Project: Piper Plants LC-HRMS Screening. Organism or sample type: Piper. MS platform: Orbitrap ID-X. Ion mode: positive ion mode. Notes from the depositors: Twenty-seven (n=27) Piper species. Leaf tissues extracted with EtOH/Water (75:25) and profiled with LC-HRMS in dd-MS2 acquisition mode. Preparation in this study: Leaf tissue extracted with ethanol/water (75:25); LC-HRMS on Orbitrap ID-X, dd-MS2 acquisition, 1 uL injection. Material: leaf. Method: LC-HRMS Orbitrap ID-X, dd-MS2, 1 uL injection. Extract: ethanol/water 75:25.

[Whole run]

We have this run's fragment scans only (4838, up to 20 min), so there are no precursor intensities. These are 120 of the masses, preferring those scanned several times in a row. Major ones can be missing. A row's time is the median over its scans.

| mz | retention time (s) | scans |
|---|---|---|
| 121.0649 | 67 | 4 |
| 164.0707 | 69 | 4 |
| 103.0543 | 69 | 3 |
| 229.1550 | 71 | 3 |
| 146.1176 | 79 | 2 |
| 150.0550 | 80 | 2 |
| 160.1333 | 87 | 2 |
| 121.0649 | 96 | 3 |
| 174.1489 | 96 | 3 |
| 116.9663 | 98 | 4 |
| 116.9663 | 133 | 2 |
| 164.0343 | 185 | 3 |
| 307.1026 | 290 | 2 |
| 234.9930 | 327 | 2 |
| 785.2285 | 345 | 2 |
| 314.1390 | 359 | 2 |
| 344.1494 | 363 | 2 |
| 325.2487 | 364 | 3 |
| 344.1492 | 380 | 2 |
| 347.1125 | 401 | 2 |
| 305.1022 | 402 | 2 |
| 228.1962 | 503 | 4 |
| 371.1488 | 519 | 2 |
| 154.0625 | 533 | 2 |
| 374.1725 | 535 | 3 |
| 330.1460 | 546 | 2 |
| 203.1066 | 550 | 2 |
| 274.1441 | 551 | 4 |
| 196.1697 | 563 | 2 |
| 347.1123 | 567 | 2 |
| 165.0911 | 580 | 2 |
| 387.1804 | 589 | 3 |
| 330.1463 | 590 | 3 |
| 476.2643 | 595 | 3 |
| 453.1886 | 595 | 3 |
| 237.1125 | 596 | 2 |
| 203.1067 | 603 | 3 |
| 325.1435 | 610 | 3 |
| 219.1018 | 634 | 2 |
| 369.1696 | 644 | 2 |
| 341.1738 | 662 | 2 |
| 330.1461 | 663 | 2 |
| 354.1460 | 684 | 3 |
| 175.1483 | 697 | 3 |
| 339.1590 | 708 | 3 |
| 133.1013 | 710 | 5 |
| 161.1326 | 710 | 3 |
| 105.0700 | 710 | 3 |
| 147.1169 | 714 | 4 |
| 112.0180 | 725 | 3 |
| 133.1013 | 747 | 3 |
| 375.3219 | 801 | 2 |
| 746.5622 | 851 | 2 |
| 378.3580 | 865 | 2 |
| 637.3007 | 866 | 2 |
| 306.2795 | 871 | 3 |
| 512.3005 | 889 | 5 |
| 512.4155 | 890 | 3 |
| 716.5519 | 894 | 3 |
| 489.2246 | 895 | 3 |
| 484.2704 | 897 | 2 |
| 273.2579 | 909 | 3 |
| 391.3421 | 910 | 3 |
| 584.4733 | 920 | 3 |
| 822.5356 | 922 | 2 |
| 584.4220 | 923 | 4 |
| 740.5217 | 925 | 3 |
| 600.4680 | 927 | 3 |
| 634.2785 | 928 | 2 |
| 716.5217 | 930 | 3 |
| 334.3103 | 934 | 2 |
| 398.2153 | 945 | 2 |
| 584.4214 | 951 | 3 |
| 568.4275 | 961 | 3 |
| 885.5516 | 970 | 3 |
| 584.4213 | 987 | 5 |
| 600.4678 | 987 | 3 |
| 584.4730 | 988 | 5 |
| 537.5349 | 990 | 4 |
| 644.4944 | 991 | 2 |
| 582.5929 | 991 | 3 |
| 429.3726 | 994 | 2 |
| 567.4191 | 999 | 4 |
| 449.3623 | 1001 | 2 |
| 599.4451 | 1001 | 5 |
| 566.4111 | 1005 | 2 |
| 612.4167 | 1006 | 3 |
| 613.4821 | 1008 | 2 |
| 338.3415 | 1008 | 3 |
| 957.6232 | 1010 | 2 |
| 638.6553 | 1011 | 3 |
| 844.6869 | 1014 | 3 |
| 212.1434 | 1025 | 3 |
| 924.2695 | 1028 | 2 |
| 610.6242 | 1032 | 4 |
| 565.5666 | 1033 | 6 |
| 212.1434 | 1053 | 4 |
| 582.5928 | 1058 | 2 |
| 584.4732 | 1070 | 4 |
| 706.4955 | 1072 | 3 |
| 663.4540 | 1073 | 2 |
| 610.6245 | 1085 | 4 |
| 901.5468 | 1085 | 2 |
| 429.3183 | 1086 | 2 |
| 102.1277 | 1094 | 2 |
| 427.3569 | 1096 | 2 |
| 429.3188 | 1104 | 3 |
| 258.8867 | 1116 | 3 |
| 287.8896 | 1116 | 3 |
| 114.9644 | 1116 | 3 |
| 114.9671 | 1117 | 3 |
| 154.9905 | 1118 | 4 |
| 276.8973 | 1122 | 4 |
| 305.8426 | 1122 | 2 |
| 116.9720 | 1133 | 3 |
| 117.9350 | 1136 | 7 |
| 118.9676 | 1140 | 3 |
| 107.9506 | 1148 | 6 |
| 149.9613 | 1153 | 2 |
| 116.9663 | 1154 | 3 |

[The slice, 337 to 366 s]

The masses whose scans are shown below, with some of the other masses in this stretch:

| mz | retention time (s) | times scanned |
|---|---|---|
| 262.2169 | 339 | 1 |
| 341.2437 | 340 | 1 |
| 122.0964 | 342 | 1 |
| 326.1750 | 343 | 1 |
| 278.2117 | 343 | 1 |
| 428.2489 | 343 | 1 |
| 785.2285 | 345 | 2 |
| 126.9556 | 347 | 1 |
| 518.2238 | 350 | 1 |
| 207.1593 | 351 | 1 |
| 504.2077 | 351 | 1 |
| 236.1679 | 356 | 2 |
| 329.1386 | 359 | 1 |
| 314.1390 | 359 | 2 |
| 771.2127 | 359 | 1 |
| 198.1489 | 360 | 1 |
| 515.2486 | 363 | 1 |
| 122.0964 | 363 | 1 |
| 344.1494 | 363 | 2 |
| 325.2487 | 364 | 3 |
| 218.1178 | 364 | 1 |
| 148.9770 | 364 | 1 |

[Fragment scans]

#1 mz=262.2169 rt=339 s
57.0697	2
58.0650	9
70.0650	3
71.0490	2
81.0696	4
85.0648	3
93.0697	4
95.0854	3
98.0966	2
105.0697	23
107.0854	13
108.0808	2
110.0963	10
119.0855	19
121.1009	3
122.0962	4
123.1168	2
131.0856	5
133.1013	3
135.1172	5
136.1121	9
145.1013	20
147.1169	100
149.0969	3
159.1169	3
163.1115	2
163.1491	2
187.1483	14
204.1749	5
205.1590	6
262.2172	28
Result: Composition C17H28NO+; not identified further.
Assigned peaks: m/z 58.0650 C3H8N+; m/z 105.0697 C8H9+; m/z 107.0854 C8H11+; m/z 110.0963 C7H12N+; m/z 119.0855 C9H11+; m/z 122.0962 C8H12N+; m/z 131.0856 C10H11+; m/z 135.1172 C10H15+; m/z 136.1121 C9H14N+; m/z 145.1013 C11H13+; m/z 147.1169 C11H15+; m/z 187.1483 C14H19+ loss of C3H9NO; m/z 204.1749 C14H22N+ loss of C3H6O; m/z 205.1590 C14H21O+ loss of C3H7N; m/z 262.2172 precursor

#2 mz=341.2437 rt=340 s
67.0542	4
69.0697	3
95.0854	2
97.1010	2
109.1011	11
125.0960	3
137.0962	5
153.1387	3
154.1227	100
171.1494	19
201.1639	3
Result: Ion C18H33N2O4+, likely [M+H]+ of C18H32N2O4; structure open.
Assigned peaks: m/z 109.1011 C8H13+; m/z 137.0962 C9H13O+; m/z 154.1227 C9H16NO+; m/z 171.1494 C9H19N2O+

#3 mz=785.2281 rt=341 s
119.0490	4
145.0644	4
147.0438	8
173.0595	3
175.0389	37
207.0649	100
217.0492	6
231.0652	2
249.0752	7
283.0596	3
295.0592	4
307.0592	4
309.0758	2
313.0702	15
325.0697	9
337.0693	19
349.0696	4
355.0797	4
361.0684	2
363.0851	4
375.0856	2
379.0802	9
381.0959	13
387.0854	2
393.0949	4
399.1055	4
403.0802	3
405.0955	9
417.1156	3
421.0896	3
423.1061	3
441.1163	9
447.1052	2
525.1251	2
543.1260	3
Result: Ion C38H41O18+, likely [M+H]+ of C38H40O18; structure open.
Assigned peaks: m/z 119.0490 C8H7O+; m/z 147.0438 C9H7O2+; m/z 175.0389 C10H7O3+; m/z 207.0649 C11H11O4+; m/z 217.0492 C12H9O4+; m/z 249.0752 C13H13O5+; m/z 307.0592 C18H11O5+; m/z 313.0702 C17H13O6+; m/z 325.0697 C18H13O6+; m/z 337.0693 C19H13O6+; m/z 355.0797 C19H15O7+; m/z 363.0851 C21H15O6+; m/z 379.0802 C21H15O7+; m/z 381.0959 C21H17O7+; m/z 405.0955 C23H17O7+; m/z 441.1163 C23H21O9+

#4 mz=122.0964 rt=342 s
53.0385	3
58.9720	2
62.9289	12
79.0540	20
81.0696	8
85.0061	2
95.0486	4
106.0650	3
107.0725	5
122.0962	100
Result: Composition C8H12N+; not identified further. Class: Pyridines and derivatives.
Assigned peaks: m/z 53.0385 C4H5+ loss of C4H7N; m/z 79.0540 C6H7+ loss of C2H5N; m/z 81.0696 C6H9+ loss of C2H3N; m/z 106.0650 C7H8N+ loss of CH4; m/z 107.0725 C7H9N+•; m/z 122.0962 precursor

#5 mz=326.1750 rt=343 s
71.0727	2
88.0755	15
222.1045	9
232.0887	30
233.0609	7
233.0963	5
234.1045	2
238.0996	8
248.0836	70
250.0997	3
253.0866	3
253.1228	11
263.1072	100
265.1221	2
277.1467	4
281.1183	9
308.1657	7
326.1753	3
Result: Composition C20H24NO3+; not identified further.
Assigned peaks: m/z 88.0755 C4H10NO+; m/z 232.0887 C17H12O+•; m/z 233.0963 C17H13O+; m/z 248.0836 C17H12O2+•; m/z 253.1228 C17H17O2+ loss of C3H7NO; m/z 263.1072 C18H15O2+; m/z 326.1753 precursor

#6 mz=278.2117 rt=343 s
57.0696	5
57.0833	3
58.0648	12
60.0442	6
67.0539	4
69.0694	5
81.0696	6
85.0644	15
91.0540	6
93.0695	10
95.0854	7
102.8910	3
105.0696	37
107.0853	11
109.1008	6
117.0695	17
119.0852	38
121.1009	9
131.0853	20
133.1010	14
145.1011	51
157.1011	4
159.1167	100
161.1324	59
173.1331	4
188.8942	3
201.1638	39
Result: Composition C17H28NO2+; not identified further.
Assigned peaks: m/z 57.0696 C4H9+; m/z 58.0648 C3H8N+; m/z 60.0442 C2H6NO+; m/z 69.0694 C5H9+; m/z 81.0696 C6H9+; m/z 85.0644 C5H9O+; m/z 91.0540 C7H7+; m/z 93.0695 C7H9+; m/z 95.0854 C7H11+; m/z 105.0696 C8H9+; m/z 107.0853 C8H11+; m/z 109.1008 C8H13+; m/z 117.0695 C9H9+; m/z 119.0852 C9H11+; m/z 121.1009 C9H13+; m/z 131.0853 C10H11+; m/z 133.1010 C10H13+; m/z 145.1011 C11H13+; m/z 159.1167 C12H15+; m/z 161.1324 C12H17+; m/z 173.1331 C13H17+; m/z 201.1638 C15H21+ loss of C2H7NO2

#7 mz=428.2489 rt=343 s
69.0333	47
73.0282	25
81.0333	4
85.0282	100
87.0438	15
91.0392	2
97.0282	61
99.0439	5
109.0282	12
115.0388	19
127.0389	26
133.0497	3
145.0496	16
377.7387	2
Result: Ion C18H38NO10+, likely [M+NH4]+ of C18H34O10; structure open. Class: Fatty Acyls.
Assigned peaks: m/z 69.0333 C4H5O+; m/z 73.0282 C3H5O2+; m/z 85.0282 C4H5O2+; m/z 87.0438 C4H7O2+; m/z 97.0282 C5H5O2+; m/z 99.0439 C5H7O2+; m/z 109.0282 C6H5O2+; m/z 115.0388 C5H7O3+; m/z 127.0389 C6H7O3+; m/z 145.0496 C6H9O4+
Ranked candidates for C18H34O10 [M+NH4]+: 0.20 CCCCCCCOC1OC(COC2OCC(O)C(O)C2O)C(O)C(O)C1O (in silico); 0.80 not listed

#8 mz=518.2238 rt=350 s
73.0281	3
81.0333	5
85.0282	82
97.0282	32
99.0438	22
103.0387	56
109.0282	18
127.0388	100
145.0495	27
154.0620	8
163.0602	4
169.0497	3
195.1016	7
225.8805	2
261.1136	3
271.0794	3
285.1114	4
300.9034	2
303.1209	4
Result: Ion C23H36NO12+, likely [M+NH4]+ of C23H32O12; structure open. Class: Saccharolipids.
Assigned peaks: m/z 81.0333 C5H5O+; m/z 85.0282 C4H5O2+; m/z 97.0282 C5H5O2+; m/z 99.0438 C5H7O2+; m/z 103.0387 C4H7O3+; m/z 109.0282 C6H5O2+; m/z 127.0388 C6H7O3+; m/z 145.0495 C6H9O4+; m/z 195.1016 C11H15O3+
Ranked candidates for C23H32O12 [M+NH4]+: 0.22 C=CCc1cc(OC)c(OC2OC(COC(=O)CC(C)(O)CC(=O)O)C(O)C(O)C2O)c(OC)c1 (in silico); 0.78 not listed

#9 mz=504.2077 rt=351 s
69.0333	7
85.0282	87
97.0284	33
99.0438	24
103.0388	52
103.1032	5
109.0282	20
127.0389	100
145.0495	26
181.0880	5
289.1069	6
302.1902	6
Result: Ion C22H34NO12+, likely [M+NH4]+ of C22H30O12; structure open. Class: Saccharolipids.
Assigned peaks: m/z 69.0333 C4H5O+; m/z 85.0282 C4H5O2+; m/z 97.0284 C5H5O2+; m/z 99.0438 C5H7O2+; m/z 103.0388 C4H7O3+; m/z 109.0282 C6H5O2+; m/z 127.0389 C6H7O3+; m/z 145.0495 C6H9O4+

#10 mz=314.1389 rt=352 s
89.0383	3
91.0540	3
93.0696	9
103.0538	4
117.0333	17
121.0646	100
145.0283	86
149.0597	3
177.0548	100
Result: feruloyltyramine, C18H19NO4, [M+H]+, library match (level 2). SMILES COc1cc(C=CC(=O)NCCc2ccc(O)cc2)ccc1O.
Assigned peaks: m/z 89.0383 C7H5+; m/z 91.0540 C7H7+ benzyl/tropylium; m/z 93.0696 C7H9+; m/z 103.0538 C8H7+; m/z 117.0333 C8H5O+; m/z 121.0646 C8H9O+ (piece *CCc1ccc(O)cc1); m/z 145.0283 C9H5O2+; m/z 149.0597 C9H9O2+ (piece *C=Cc1ccc(O)c(OC)c1); m/z 177.0548 C10H9O3+ feruloyl acylium

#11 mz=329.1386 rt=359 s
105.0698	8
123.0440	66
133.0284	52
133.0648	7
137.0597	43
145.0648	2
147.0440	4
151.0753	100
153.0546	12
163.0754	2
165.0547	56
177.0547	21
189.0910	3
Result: Composition C19H21O5+; not identified further.
Assigned peaks: m/z 105.0698 C8H9+; m/z 123.0440 C7H7O2+; m/z 133.0284 C8H5O2+; m/z 133.0648 C9H9O+; m/z 137.0597 C8H9O2+; m/z 147.0440 C9H7O2+; m/z 151.0753 C9H11O2+; m/z 153.0546 C8H9O3+; m/z 165.0547 C9H9O3+; m/z 177.0547 C10H9O3+

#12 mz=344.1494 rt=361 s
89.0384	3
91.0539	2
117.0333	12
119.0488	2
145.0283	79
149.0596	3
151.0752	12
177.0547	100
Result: Level 2: n-feruloyl-3-methoxytyramine | C19H21NO5 | [M+H]+ | COc1cc(C=CC(O)=NCCc2ccc(O)c(OC)c2)ccc1O Regioisomers cannot be ruled out by MS2.
Assigned peaks: m/z 117.0333 C8H5O+; m/z 119.0488 C8H7O+; m/z 145.0283 C9H5O2+; m/z 149.0596 C9H9O2+; m/z 151.0752 C9H11O2+; m/z 177.0547 C10H9O3+

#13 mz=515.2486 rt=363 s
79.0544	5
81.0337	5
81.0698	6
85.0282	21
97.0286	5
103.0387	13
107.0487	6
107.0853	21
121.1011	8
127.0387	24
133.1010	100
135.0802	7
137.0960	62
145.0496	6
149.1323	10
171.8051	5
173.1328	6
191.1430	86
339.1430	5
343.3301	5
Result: Composition C25H39O11+; not identified further.
Assigned peaks: m/z 79.0544 C6H7+; m/z 81.0337 C5H5O+; m/z 81.0698 C6H9+; m/z 85.0282 C4H5O2+; m/z 97.0286 C5H5O2+; m/z 103.0387 C4H7O3+; m/z 107.0487 C7H7O+; m/z 107.0853 C8H11+; m/z 121.1011 C9H13+; m/z 127.0387 C6H7O3+; m/z 133.1010 C10H13+; m/z 135.0802 C9H11O+; m/z 137.0960 C9H13O+; m/z 145.0496 C6H9O4+; m/z 149.1323 C11H17+; m/z 173.1328 C13H17+; m/z 191.1430 C13H19O+; m/z 339.1430 C17H23O7+

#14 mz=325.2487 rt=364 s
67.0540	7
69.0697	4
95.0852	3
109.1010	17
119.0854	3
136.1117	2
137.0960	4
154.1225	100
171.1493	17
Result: Ion C18H33N2O3+, likely [M+H]+ of C18H32N2O3; structure open.
Assigned peaks: m/z 67.0540 C5H7+; m/z 109.1010 C8H13+; m/z 154.1225 C9H16NO+; m/z 171.1493 C9H19N2O+

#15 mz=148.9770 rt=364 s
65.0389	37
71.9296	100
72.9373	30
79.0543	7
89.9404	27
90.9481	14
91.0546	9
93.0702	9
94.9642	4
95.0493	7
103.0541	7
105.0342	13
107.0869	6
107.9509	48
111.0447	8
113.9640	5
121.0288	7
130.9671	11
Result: Likely inorganic or metal-containing ion.

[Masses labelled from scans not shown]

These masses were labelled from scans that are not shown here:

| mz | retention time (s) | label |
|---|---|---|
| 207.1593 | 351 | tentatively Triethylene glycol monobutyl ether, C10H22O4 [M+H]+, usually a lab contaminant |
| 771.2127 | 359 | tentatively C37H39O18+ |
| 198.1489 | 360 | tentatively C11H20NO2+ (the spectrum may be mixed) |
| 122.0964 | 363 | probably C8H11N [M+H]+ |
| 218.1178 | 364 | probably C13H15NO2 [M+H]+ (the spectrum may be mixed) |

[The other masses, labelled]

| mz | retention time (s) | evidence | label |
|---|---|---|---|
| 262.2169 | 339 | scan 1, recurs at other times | C17H28NO+ (perhaps background, or a peak's tail) |
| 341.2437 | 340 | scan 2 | probably C18H32N2O4 [M+H]+ |
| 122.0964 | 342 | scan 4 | C8H12N+ |
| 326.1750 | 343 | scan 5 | C20H24NO3+ |
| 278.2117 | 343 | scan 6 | C17H28NO2+ |
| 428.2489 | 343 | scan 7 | probably C18H34O10 [M+NH4]+ |
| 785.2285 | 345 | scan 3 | probably C38H40O18 [M+H]+ |
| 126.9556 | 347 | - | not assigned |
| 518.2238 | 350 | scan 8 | probably C23H32O12 [M+NH4]+ |
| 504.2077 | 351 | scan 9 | probably C22H30O12 [M+NH4]+ |
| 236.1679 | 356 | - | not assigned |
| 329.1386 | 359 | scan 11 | C19H21O5+ |
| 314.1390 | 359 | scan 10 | putatively feruloyltyramine, C18H19NO4 [M+H]+ |
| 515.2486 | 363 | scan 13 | C25H39O11+ |
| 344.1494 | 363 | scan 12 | putatively n-feruloyl-3-methoxytyramine, C19H21NO5 [M+H]+ |
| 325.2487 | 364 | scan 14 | probably C18H32N2O3 [M+H]+ |
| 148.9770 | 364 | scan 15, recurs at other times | probably an inorganic or metal-containing ion (perhaps background, or a peak's tail) |